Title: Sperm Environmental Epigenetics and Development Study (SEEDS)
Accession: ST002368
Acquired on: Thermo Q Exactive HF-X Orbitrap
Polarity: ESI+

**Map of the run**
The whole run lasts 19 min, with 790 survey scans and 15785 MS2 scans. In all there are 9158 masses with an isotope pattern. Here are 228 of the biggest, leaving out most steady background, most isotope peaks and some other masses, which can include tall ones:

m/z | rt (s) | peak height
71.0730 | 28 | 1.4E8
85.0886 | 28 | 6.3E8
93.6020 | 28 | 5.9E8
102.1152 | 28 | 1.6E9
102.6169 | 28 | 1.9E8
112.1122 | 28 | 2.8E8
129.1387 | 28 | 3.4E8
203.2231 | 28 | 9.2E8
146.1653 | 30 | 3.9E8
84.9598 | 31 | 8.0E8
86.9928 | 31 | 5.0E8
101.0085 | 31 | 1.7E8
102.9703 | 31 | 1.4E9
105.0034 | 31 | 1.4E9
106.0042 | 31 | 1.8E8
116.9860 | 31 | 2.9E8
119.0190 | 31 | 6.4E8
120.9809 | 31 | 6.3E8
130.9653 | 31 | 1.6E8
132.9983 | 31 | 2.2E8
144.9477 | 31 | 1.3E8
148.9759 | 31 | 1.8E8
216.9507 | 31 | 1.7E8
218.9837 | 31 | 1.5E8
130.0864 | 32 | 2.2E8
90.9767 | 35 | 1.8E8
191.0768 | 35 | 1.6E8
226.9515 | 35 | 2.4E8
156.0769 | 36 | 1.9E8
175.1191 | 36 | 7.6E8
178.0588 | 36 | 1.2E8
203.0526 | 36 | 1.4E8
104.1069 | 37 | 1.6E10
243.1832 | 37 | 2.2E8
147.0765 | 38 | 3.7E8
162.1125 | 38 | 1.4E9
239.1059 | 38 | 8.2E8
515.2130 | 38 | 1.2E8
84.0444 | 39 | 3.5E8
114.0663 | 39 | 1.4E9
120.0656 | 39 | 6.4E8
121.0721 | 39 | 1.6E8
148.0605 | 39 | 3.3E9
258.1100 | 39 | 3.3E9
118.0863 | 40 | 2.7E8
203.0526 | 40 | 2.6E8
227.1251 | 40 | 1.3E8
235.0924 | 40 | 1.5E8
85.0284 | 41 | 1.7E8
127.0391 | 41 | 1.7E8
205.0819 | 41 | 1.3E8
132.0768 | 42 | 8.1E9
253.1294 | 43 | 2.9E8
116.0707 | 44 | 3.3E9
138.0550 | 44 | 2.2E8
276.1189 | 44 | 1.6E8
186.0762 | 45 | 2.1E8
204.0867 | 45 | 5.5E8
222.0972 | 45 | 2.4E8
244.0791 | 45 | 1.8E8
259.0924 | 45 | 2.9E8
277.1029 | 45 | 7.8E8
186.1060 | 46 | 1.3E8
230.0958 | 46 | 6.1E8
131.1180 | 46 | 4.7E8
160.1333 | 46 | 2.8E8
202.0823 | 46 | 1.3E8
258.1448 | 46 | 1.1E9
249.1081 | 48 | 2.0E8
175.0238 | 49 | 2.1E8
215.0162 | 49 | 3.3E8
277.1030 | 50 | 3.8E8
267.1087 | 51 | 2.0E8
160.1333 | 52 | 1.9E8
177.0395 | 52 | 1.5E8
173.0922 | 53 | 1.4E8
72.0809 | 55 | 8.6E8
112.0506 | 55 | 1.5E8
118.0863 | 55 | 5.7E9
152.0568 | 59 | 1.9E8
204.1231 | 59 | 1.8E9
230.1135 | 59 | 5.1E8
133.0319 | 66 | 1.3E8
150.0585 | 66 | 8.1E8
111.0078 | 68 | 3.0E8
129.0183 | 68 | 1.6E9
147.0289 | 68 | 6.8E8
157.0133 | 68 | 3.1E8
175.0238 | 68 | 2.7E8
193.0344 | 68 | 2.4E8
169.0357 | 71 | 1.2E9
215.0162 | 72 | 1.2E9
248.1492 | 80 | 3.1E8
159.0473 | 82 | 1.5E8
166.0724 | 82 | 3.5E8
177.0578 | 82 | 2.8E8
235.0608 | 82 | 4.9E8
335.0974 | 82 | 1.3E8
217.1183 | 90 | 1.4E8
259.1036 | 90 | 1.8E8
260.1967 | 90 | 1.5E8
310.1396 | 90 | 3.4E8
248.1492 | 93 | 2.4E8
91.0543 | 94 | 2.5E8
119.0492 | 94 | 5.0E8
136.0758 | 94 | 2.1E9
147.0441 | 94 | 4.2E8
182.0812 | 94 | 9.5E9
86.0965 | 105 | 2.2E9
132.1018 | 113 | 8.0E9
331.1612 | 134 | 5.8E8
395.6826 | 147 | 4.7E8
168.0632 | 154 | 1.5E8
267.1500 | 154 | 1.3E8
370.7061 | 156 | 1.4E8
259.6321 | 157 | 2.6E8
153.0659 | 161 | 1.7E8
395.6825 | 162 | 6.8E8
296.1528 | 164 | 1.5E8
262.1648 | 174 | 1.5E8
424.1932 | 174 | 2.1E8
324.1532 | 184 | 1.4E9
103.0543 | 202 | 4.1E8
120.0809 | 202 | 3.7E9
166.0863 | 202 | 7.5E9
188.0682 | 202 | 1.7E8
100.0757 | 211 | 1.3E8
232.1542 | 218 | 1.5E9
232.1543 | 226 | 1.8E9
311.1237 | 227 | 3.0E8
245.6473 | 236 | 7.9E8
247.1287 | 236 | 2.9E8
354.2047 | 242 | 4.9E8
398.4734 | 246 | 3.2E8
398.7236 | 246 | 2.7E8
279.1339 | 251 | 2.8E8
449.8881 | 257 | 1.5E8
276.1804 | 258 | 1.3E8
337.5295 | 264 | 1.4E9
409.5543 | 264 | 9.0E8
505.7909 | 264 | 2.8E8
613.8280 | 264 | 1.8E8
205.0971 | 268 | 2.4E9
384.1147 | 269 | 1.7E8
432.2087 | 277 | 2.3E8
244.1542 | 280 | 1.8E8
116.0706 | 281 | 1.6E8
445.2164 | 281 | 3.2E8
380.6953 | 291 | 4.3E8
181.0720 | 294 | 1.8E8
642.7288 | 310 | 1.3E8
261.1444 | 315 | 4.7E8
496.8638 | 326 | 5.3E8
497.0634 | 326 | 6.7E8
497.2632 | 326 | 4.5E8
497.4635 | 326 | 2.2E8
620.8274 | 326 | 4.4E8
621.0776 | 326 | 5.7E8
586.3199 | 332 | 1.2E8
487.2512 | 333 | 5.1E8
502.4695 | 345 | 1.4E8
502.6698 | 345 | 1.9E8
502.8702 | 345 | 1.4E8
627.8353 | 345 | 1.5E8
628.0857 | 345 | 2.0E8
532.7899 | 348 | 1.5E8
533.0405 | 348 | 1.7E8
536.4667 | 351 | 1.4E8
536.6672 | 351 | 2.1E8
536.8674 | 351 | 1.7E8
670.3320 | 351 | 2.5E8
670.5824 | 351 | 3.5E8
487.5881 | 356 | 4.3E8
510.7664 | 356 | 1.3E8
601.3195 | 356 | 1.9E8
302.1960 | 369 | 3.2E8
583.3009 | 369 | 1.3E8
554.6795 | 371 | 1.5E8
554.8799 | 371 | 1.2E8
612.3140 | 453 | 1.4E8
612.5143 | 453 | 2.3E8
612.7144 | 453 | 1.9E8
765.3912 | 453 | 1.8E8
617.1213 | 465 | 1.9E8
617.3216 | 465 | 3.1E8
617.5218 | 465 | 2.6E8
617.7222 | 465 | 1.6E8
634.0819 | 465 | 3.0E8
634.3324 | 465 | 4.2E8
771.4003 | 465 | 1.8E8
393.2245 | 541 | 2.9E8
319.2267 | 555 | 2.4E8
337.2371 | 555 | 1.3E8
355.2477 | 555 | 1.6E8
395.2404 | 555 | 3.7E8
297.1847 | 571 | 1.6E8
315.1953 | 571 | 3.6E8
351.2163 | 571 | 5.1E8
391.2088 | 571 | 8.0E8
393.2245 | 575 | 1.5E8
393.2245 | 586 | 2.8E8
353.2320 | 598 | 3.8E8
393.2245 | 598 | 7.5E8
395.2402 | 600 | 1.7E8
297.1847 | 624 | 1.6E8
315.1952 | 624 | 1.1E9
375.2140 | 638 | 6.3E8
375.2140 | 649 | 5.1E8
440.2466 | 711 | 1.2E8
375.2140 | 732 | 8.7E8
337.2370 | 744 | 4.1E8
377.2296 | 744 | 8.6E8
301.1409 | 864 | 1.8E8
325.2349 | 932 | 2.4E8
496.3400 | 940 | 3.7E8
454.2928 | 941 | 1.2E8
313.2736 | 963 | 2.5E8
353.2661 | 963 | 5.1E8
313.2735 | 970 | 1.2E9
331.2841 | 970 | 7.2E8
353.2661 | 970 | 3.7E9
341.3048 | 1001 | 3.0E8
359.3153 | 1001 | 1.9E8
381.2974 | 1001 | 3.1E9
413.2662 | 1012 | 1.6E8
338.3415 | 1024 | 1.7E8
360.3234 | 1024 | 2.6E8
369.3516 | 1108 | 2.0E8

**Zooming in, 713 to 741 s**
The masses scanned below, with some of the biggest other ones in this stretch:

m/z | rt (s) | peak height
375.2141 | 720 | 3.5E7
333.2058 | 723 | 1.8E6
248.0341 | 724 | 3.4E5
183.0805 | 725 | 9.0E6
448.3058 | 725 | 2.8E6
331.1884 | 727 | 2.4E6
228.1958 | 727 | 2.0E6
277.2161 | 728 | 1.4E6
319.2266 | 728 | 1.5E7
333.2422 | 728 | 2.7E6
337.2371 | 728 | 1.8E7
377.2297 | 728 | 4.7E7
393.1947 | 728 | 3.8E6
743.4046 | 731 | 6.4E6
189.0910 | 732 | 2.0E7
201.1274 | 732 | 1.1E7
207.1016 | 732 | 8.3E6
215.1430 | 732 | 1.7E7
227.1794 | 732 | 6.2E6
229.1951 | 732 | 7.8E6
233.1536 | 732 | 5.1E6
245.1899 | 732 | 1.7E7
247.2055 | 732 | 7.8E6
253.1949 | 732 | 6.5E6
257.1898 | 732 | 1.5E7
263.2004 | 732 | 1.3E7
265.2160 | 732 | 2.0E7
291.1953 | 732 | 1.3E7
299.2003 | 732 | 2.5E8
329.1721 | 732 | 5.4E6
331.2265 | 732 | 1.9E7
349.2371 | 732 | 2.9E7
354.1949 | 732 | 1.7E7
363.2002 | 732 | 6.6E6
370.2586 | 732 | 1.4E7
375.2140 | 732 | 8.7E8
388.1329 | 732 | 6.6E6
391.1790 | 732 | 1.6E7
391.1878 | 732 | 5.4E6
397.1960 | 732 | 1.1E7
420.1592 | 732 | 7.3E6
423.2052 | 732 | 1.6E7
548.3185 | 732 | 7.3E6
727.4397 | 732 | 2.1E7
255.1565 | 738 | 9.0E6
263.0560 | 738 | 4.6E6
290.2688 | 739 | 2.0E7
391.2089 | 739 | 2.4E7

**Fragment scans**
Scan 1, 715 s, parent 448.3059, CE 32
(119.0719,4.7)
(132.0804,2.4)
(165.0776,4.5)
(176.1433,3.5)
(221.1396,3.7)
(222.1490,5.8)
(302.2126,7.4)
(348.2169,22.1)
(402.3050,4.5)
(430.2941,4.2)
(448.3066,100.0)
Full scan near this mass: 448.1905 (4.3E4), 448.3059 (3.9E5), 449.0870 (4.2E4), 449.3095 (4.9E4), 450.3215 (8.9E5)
Composition C26H42NO5+; not identified further. (p = 0.97).
Peak assignments: 132.0804 C9H10N+; 165.0776 C9H11NO2+•; 176.1433 C12H18N+; 222.1490 C13H20NO2+; 302.2126 C19H28NO2+; 348.2169 C20H30NO4+; 430.2941 C26H40NO4+; 448.3066 precursor

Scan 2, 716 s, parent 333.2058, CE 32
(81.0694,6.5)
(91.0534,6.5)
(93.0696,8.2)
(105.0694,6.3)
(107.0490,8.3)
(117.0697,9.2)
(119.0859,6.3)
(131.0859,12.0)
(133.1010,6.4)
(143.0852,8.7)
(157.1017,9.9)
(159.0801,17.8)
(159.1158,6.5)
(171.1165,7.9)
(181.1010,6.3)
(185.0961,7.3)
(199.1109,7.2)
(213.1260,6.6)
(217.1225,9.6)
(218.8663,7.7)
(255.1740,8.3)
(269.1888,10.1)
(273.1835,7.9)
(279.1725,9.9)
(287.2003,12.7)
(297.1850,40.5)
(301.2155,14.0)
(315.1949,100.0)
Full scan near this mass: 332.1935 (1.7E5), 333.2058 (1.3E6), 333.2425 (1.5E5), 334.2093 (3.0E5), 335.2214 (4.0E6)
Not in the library, but it fragments like 14-Hydroxy-Parthenolide (C=C1C(=O)OC2C1CCC(CO)=CCCC1(C)OC21) offset by +68.0626 = +C5H8. Likely C20H28O4, observed as [M+H]+. The scaffold is a hypothesis.
Peak assignments: 81.0694 C6H9+; 91.0534 C7H7+; 93.0696 C7H9+; 105.0694 C8H9+; 117.0697 C9H9+; 119.0859 C9H11+; 131.0859 C10H11+; 133.1010 C10H13+; 143.0852 C11H11+; 157.1017 C12H13+; 159.0801 C11H11O+; 171.1165 C13H15+; 217.1225 C14H17O2+; 255.1740 C18H23O+; 287.2003 C19H27O2+; 297.1850 C20H25O2+; 315.1949 C20H27O3+

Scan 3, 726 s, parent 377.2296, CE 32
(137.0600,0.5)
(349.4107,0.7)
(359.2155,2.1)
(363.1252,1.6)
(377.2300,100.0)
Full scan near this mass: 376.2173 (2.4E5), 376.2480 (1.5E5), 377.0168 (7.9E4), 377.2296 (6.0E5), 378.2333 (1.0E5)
Best ion formula, uncertain: C20H34NaO5+.

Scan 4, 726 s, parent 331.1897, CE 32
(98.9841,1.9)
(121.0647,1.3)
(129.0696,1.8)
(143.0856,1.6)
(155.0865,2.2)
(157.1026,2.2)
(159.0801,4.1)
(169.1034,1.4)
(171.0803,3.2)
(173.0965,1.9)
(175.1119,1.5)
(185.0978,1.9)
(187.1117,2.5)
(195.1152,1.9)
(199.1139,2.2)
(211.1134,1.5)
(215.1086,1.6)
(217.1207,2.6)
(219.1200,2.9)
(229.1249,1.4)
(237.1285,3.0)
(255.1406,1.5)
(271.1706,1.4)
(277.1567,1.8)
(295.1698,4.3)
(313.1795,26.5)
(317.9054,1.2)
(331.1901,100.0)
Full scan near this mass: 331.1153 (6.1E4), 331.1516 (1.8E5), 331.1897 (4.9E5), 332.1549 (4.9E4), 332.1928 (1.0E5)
Composition C20H27O4+; not identified further. (p = 1.00).
Peak assignments: 121.0647 C8H9O+; 129.0696 C10H9+; 143.0856 C11H11+; 155.0865 C12H11+; 159.0801 C11H11O+; 171.0803 C12H11O+; 173.0965 C12H13O+; 175.1119 C12H15O+; 187.1117 C13H15O+; 237.1285 C17H17O+; 295.1698 C20H23O2+; 313.1795 C20H25O3+; 331.1901 precursor

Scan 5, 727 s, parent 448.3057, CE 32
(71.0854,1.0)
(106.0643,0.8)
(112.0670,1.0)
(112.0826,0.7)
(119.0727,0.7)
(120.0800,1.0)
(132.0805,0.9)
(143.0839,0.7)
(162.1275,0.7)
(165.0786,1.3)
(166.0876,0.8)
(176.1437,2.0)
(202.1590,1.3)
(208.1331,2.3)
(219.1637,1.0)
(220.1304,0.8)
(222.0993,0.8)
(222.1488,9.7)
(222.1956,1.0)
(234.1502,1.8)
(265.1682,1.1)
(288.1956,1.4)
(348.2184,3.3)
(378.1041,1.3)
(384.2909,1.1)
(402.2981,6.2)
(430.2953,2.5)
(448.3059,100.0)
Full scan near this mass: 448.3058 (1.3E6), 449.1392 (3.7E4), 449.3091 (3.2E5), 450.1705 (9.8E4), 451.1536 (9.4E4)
Composition C26H42NO5+; not identified further. (p = 0.97).
Peak assignments: 71.0854 C5H11+; 106.0643 C7H8N+; 120.0800 C8H10N+; 132.0805 C9H10N+; 162.1275 C11H16N+; 165.0786 C9H11NO2+•; 176.1437 C12H18N+; 202.1590 C14H20N+; 208.1331 C12H18NO2+; 222.1488 C13H20NO2+; 265.1682 C15H23NO3+•; 288.1956 C18H26NO2+; 348.2184 C20H30NO4+; 384.2909 C25H38NO2+; 430.2953 C26H40NO4+; 448.3059 precursor

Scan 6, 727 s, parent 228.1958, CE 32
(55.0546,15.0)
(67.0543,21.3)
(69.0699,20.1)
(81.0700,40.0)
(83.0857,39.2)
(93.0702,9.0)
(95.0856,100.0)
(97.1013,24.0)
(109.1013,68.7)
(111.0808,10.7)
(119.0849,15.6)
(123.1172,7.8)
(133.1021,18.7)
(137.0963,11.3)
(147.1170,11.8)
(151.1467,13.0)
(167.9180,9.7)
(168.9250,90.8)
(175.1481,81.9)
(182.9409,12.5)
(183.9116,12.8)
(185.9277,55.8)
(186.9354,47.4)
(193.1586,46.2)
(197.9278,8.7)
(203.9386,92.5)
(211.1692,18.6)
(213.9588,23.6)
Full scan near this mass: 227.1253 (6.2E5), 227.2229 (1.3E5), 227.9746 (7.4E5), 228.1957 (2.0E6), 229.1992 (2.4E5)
Composition C13H26NO2+; not identified further. (p = 0.99).
Peak assignments: 55.0546 C4H7+; 67.0543 C5H7+; 69.0699 C5H9+; 81.0700 C6H9+; 83.0857 C6H11+; 93.0702 C7H9+; 95.0856 C7H11+; 97.1013 C7H13+; 109.1013 C8H13+; 111.0808 C7H11O+; 119.0849 C9H11+; 123.1172 C9H15+; 133.1021 C10H13+; 147.1170 C11H15+; 175.1481 C13H19+; 193.1586 C13H21O+; 211.1692 C13H23O2+

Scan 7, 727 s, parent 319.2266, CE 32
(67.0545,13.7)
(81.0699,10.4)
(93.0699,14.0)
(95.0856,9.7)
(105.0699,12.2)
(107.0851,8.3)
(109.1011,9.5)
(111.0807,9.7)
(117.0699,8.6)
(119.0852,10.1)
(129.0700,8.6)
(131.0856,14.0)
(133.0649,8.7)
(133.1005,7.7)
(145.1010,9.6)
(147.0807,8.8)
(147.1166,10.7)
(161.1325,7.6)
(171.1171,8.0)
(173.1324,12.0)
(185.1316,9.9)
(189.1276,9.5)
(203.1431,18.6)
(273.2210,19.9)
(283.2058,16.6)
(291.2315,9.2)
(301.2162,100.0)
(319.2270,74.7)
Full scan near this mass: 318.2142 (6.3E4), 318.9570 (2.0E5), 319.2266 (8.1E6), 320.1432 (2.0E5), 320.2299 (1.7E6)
Composition C20H31O3+; not identified further. (p = 1.00).
Peak assignments: 67.0545 C5H7+; 81.0699 C6H9+; 93.0699 C7H9+; 95.0856 C7H11+; 105.0699 C8H9+; 107.0851 C8H11+; 109.1011 C8H13+; 111.0807 C7H11O+; 117.0699 C9H9+; 119.0852 C9H11+; 129.0700 C10H9+; 131.0856 C10H11+; 133.0649 C9H9O+; 133.1005 C10H13+; 145.1010 C11H13+; 147.0807 C10H11O+; 147.1166 C11H15+; 161.1325 C12H17+; 171.1171 C13H15+; 173.1324 C13H17+; 189.1276 C13H17O+; 203.1431 C14H19O+; 273.2210 C19H29O+; 283.2058 C20H27O+; 291.2315 C19H31O2+; 301.2162 C20H29O2+; 319.2270 precursor

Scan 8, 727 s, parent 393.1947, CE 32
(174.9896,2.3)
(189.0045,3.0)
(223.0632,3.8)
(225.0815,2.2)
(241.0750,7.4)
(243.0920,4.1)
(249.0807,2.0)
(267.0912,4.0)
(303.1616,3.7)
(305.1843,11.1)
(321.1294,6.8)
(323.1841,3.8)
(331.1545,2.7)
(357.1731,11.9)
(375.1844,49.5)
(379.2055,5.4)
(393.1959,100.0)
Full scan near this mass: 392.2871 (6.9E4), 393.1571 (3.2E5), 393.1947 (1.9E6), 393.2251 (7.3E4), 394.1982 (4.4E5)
Neutral losses: H2O to 375.1844, 2 H2O to 357.1731. No confident formula. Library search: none.

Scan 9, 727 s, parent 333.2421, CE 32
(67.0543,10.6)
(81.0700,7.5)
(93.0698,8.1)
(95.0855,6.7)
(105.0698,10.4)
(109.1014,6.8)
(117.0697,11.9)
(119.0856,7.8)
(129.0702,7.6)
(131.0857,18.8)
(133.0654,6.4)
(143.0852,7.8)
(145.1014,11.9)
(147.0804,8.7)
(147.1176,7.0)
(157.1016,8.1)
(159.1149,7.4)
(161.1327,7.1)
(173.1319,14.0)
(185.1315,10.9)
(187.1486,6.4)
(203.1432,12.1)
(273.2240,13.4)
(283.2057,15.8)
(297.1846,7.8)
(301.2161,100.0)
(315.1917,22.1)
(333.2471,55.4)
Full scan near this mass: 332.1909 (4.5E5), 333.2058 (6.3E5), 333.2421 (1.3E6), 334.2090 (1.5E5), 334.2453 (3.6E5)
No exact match. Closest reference: Prostaglandin A1, CCCCCC(O)C=CC1C=CC(=O)C1CCCCCCC(=O)O ([M+H-H2O]+ 319.2268), shifted by +14.0157 (+CH2). Ion formula C21H33O3+. Suggests one more CH2 (methylated form or homolog). The formula is firmer than the structure.
Peak assignments: 67.0543 C5H7+; 81.0700 C6H9+; 93.0698 C7H9+; 95.0855 C7H11+; 105.0698 C8H9+; 109.1014 C8H13+; 117.0697 C9H9+; 119.0856 C9H11+; 129.0702 C10H9+; 131.0857 C10H11+; 133.0654 C9H9O+; 143.0852 C11H11+; 145.1014 C11H13+; 147.0804 C10H11O+; 147.1176 C11H15+; 157.1016 C12H13+; 161.1327 C12H17+; 173.1319 C13H17+; 187.1486 C14H19+; 203.1432 C14H19O+; 283.2057 C20H27O+; 301.2161 C20H29O2+

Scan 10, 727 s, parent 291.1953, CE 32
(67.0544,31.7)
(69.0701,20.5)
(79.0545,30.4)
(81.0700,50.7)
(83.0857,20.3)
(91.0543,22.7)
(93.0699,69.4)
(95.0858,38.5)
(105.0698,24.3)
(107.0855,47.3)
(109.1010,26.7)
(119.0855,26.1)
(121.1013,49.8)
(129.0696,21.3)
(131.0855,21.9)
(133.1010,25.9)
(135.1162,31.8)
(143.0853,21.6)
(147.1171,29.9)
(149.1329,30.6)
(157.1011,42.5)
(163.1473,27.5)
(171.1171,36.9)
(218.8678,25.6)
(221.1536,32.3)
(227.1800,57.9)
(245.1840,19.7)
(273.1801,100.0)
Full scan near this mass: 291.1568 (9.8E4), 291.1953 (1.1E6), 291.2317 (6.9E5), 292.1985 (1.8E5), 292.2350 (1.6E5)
C18H27O3+; most likely C18H26O3 as [M+H]+. No structure assigned. (p = 0.90).
Peak assignments: 67.0544 C5H7+; 69.0701 C5H9+; 79.0545 C6H7+; 81.0700 C6H9+; 83.0857 C6H11+; 91.0543 C7H7+; 93.0699 C7H9+; 95.0858 C7H11+; 105.0698 C8H9+; 107.0855 C8H11+; 109.1010 C8H13+; 119.0855 C9H11+; 121.1013 C9H13+; 129.0696 C10H9+; 131.0855 C10H11+; 133.1010 C10H13+; 135.1162 C10H15+; 143.0853 C11H11+; 147.1171 C11H15+; 149.1329 C11H17+; 157.1011 C12H13+; 163.1473 C12H19+; 171.1171 C13H15+; 221.1536 C14H21O2+; 227.1800 C17H23+

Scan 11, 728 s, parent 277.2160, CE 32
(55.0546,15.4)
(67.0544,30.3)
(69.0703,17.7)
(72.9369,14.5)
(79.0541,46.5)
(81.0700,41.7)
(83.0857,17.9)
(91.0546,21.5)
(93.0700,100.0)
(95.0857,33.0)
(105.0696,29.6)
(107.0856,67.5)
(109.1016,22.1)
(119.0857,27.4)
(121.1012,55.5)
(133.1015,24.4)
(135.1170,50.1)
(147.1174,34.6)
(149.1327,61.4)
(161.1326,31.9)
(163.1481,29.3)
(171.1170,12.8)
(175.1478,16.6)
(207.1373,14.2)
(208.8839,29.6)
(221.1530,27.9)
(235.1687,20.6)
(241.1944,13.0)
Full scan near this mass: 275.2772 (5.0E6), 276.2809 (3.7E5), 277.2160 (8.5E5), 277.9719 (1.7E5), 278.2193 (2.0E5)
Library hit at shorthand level: FA 18:3;O | C18H30O3 | [M+H-H2O]+. The places of the oxygens and of any double bond are not determined. (fatty acid).
Peak assignments: 55.0546 C4H7+; 67.0544 C5H7+; 69.0703 C5H9+; 79.0541 C6H7+; 81.0700 C6H9+; 83.0857 C6H11+; 91.0546 C7H7+; 93.0700 C7H9+; 95.0857 C7H11+; 105.0696 C8H9+; 107.0856 C8H11+; 109.1016 C8H13+; 119.0857 C9H11+; 121.1012 C9H13+; 133.1015 C10H13+; 135.1170 C10H15+; 147.1174 C11H15+; 149.1327 C11H17+; 161.1326 C12H17+; 163.1481 C12H19+; 175.1478 C13H19+; 221.1530 C14H21O2+; 235.1687 C15H23O2+; 241.1944 C18H25+

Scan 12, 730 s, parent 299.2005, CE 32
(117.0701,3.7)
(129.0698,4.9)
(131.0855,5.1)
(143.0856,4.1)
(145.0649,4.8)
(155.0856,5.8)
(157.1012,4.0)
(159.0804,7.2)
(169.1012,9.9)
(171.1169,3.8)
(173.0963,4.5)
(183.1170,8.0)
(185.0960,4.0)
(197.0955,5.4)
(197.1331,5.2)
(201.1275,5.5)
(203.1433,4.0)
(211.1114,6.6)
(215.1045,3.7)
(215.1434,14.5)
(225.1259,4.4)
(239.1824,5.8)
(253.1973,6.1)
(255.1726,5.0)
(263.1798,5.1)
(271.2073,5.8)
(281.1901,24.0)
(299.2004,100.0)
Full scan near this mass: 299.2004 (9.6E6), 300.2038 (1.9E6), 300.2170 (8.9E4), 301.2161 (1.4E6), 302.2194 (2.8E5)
Composition C20H27O2+; not identified further. Possibly formed in the source. (p = 1.00).
Peak assignments: 117.0701 C9H9+; 129.0698 C10H9+; 131.0855 C10H11+; 143.0856 C11H11+; 145.0649 C10H9O+; 155.0856 C12H11+; 157.1012 C12H13+; 159.0804 C11H11O+; 169.1012 C13H13+; 171.1169 C13H15+; 173.0963 C12H13O+; 183.1170 C14H15+; 185.0960 C13H13O+; 197.0955 C14H13O+; 197.1331 C15H17+; 201.1275 C14H17O+; 203.1433 C14H19O+; 211.1114 C15H15O+; 215.1434 C15H19O+; 263.1798 C20H23+; 281.1901 C20H25O+; 299.2004 precursor

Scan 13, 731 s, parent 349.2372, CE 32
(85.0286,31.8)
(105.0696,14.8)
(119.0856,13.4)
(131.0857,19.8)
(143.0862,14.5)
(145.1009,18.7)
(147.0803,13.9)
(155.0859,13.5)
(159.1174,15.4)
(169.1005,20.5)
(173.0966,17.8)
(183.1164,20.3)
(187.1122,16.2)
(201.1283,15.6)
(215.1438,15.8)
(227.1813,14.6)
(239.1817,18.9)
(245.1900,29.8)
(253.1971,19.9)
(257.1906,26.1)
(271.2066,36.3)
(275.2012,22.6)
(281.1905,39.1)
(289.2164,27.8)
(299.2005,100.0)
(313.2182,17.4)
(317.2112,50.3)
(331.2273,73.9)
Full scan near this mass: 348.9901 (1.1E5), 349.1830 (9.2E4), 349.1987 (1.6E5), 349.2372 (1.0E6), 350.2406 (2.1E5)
[M+H-H2O]+ of C21H34O5; a weak lead is Prostaglandin E2 methyl ester, CCCCCC(O)C=CC1C(O)CC(=O)C1CC=CCCCC(=O)OC or something close to it. (p = 0.67).
Ranked candidates for C21H34O5 [M+H-H2O]+: Prostaglandin E2 methyl ester, CCCCCC(O)C=CC1C(O)CC(=O)C1CC=CCCCC(=O)OC 0.31; CCCCCC(O)C=CC1C(O)CC2OC(=CCCCC(=O)OC)CC21 0.04; none of these 0.65
Peak assignments: 85.0286 C4H5O2+; 105.0696 C8H9+; 119.0856 C9H11+; 131.0857 C10H11+; 143.0862 C11H11+; 145.1009 C11H13+; 147.0803 C10H11O+; 155.0859 C12H11+; 159.1174 C12H15+; 169.1005 C13H13+; 173.0966 C12H13O+; 183.1164 C14H15+; 187.1122 C13H15O+; 201.1283 C14H17O+; 215.1438 C15H19O+; 245.1900 C17H25O+; 257.1906 C18H25O+; 271.2066 C19H27O+; 275.2012 C18H27O2+; 281.1905 C20H25O+; 289.2164 C19H29O2+; 299.2005 C20H27O2+; 317.2112 C20H29O3+; 331.2273 C21H31O3+

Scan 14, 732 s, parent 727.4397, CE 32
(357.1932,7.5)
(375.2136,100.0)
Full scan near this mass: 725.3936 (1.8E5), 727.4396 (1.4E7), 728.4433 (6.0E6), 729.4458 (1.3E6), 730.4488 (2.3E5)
Best ion formula, uncertain: C40H64NaO10+. A better scan would help confirm this. (p = 0.79).
Peak assignments: 375.2136 C20H32NaO5+

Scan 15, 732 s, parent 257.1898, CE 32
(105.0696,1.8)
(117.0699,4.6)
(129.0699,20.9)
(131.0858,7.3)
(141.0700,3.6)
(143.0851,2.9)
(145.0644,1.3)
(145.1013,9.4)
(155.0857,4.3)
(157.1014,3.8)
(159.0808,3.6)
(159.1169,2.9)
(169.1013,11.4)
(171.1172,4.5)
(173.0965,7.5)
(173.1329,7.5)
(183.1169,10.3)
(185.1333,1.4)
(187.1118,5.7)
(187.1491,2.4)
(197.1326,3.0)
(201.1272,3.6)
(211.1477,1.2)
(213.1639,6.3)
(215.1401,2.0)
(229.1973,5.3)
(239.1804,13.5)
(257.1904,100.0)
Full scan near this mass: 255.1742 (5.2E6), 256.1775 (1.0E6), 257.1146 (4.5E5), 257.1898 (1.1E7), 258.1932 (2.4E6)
Elutes with scan 13, which has this ion among its fragments, so it may be a piece broken off in the ion source. From this scan alone: Composition C18H25O+; not identified further. (p = 1.00).
Peak assignments: 105.0696 C8H9+; 117.0699 C9H9+; 129.0699 C10H9+; 131.0858 C10H11+; 141.0700 C11H9+; 143.0851 C11H11+; 145.0644 C10H9O+; 145.1013 C11H13+; 155.0857 C12H11+; 157.1014 C12H13+; 159.0808 C11H11O+; 159.1169 C12H15+; 169.1013 C13H13+; 171.1172 C13H15+; 173.0965 C12H13O+; 173.1329 C13H17+; 183.1169 C14H15+; 185.1333 C14H17+; 187.1118 C13H15O+; 187.1491 C14H19+; 197.1326 C15H17+; 201.1272 C14H17O+; 211.1477 C16H19+; 213.1639 C16H21+; 239.1804 C18H23+; 257.1904 precursor

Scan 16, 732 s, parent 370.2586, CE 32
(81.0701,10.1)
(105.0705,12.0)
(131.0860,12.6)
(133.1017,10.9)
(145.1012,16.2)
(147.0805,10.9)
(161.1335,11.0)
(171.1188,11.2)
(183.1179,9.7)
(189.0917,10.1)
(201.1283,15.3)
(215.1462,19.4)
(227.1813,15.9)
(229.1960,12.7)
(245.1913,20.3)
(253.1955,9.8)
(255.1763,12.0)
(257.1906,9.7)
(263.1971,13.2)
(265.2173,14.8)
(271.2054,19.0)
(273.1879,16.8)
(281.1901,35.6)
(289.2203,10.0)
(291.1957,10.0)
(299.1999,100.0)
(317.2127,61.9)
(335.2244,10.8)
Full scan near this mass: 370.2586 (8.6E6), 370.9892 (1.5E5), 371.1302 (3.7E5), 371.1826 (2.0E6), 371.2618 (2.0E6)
[M+NH4]+ of C20H32O5; probably Prostaglandin E2, CCCCCC(O)C=CC1C(O)CC(=O)C1CC=CCCCC(=O)O or a near isomer. (p = 0.83). Class: Fatty Acyls.
Ranked candidates for C20H32O5 [M+NH4]+: Prostaglandin E2, CCCCCC(O)C=CC1C(O)CC(=O)C1CC=CCCCC(=O)O 0.49; CCCCCC=CCC1C(=O)CC(O)C1C=CC(O)CCCC(=O)O 0.09; none of these 0.42
Peak assignments: 81.0701 C6H9+; 105.0705 C8H9+; 131.0860 C10H11+; 133.1017 C10H13+; 145.1012 C11H13+; 147.0805 C10H11O+; 161.1335 C12H17+; 183.1179 C14H15+; 189.0917 C12H13O2+; 201.1283 C14H17O+; 229.1960 C17H25+; 253.1955 C19H25+; 257.1906 C18H25O+; 265.2173 C17H29O2+; 271.2054 C19H27O+; 281.1901 C20H25O+; 291.1957 C18H27O3+; 299.1999 C20H27O2+

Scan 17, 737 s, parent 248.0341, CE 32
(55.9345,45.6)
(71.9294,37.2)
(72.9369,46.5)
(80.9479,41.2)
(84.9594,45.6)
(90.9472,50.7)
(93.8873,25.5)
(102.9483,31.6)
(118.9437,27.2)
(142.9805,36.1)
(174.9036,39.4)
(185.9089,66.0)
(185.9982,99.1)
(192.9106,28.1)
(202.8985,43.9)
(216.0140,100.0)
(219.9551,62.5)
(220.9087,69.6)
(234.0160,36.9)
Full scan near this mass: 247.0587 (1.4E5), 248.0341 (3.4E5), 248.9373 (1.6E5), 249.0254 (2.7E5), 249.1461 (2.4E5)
Reads as inorganic or metal-containing ion. (p = 0.80)

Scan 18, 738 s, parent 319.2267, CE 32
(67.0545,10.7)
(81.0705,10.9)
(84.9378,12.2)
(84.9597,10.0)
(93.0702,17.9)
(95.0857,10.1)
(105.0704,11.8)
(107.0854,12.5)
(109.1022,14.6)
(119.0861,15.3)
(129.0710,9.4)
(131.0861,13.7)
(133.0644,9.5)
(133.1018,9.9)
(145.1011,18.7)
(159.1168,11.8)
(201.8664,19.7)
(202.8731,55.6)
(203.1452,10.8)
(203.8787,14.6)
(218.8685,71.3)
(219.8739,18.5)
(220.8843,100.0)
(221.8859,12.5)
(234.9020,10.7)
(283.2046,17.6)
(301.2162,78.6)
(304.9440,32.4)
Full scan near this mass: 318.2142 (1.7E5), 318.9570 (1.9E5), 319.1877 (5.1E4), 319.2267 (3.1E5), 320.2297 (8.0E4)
Neutral losses: H2O to 301.2162, 2 H2O to 283.2046. By mass alone: 159.1168 C12H15+, 145.1011 C11H13+, 133.1018 C10H13+, 131.0861 C10H11+, 119.0861 C9H11+, 107.0854 C8H11+, 105.0704 C8H9+, 95.0857 C7H11+, 93.0702 C7H9+, 81.0705 C6H9+, 67.0545 C5H7+. No confident formula. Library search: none.

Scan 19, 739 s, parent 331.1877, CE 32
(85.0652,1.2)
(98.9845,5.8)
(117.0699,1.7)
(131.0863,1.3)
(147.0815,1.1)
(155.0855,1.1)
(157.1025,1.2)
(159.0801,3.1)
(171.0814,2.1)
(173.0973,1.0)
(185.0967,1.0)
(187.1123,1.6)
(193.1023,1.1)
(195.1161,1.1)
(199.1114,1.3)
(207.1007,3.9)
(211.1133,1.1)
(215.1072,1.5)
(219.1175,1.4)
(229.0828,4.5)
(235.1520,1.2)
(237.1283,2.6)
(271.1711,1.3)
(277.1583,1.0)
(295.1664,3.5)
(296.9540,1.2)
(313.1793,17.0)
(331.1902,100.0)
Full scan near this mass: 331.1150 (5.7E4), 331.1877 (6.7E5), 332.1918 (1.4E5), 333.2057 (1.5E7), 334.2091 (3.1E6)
Best ion formula, uncertain: C18H28NaO4+.

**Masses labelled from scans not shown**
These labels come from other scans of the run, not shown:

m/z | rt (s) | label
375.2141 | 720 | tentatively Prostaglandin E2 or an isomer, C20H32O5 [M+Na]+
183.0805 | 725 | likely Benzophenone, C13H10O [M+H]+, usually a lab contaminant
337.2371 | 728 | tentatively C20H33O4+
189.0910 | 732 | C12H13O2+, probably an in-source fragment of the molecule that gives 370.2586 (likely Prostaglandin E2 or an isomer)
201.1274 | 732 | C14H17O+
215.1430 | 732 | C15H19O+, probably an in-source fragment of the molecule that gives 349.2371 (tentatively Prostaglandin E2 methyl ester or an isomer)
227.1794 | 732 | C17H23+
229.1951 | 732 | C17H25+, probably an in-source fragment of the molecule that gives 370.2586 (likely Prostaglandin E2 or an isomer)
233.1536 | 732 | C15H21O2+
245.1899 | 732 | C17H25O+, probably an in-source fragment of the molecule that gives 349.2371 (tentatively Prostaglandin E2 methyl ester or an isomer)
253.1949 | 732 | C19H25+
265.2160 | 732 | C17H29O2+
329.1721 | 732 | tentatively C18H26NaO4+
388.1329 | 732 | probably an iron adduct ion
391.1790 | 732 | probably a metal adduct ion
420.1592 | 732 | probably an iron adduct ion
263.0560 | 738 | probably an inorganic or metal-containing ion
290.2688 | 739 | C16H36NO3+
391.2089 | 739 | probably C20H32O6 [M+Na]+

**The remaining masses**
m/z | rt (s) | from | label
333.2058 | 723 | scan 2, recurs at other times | probably C20H28O4 [M+H]+ (perhaps background, or a peak's tail)
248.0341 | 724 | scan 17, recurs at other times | probably an inorganic or metal-containing ion (perhaps background, or a peak's tail)
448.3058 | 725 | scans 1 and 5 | C26H42NO5+
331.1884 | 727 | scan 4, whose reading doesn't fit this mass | unknown
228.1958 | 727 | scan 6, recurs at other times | C13H26NO2+ (perhaps background, or a peak's tail)
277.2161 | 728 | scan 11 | putatively FA 18:3;O, C18H30O3 [M+H-H2O]+
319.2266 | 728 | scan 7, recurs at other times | C20H31O3+ (perhaps background, or a peak's tail)
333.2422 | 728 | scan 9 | C21H33O3+
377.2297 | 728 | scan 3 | tentatively C20H34NaO5+
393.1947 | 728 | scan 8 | unknown
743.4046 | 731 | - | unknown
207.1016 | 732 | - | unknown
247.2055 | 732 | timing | probably [M+H-H2O]+ of the molecule that gives 265.2160 (C17H28O2)
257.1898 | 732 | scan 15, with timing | C18H25O+, probably an in-source fragment of the molecule that gives 349.2371 (tentatively Prostaglandin E2 methyl ester or an isomer)
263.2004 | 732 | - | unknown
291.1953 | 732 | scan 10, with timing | C18H27O3+, probably an in-source fragment of the molecule that gives 370.2586 (likely Prostaglandin E2 or an isomer)
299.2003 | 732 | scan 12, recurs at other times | C20H27O2+ (perhaps background, or a peak's tail)
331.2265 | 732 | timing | probably [M+H-2H2O]+ of the molecule that gives 349.2371 (tentatively Prostaglandin E2 methyl ester or an isomer)
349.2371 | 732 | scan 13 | tentatively Prostaglandin E2 methyl ester or an isomer, C21H34O5 [M+H-H2O]+
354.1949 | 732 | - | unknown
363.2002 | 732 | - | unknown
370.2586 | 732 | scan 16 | likely Prostaglandin E2 or an isomer, C20H32O5 [M+NH4]+
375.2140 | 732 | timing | probably [M+Na]+ of the molecule that gives 370.2586 (likely Prostaglandin E2 or an isomer)
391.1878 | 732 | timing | probably [M+K]+ of the molecule that gives 370.2586 (likely Prostaglandin E2 or an isomer)
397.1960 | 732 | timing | probably [M+2Na-H]+ of the molecule that gives 370.2586 (likely Prostaglandin E2 or an isomer)
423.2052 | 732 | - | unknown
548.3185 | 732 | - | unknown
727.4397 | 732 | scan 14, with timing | probably [2M+Na]+ of the molecule that gives 370.2586 (likely Prostaglandin E2 or an isomer)
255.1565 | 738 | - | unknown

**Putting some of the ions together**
- At 732 s, 8 masses probably come from one molecule, likely Prostaglandin E2 or an isomer (C20H32O5): 370.2586 [M+NH4]+, 375.2140 [M+Na]+, 391.1878 [M+K]+, 397.1960 [M+2Na-H]+, 727.4397 [2M+Na]+, 189.0910 fragment, 229.1951 fragment and 291.1953 fragment.
- At 732 s, 5 masses probably come from one molecule, tentatively Prostaglandin E2 methyl ester or an isomer (C21H34O5): 349.2371 [M+H-H2O]+, 331.2265 [M+H-2H2O]+, 215.1430 fragment, 245.1899 fragment and 257.1898 fragment.
- At 732 s, 2 masses probably come from one molecule, C17H28O2: 265.2160 [M+H]+ and 247.2055 [M+H-H2O]+.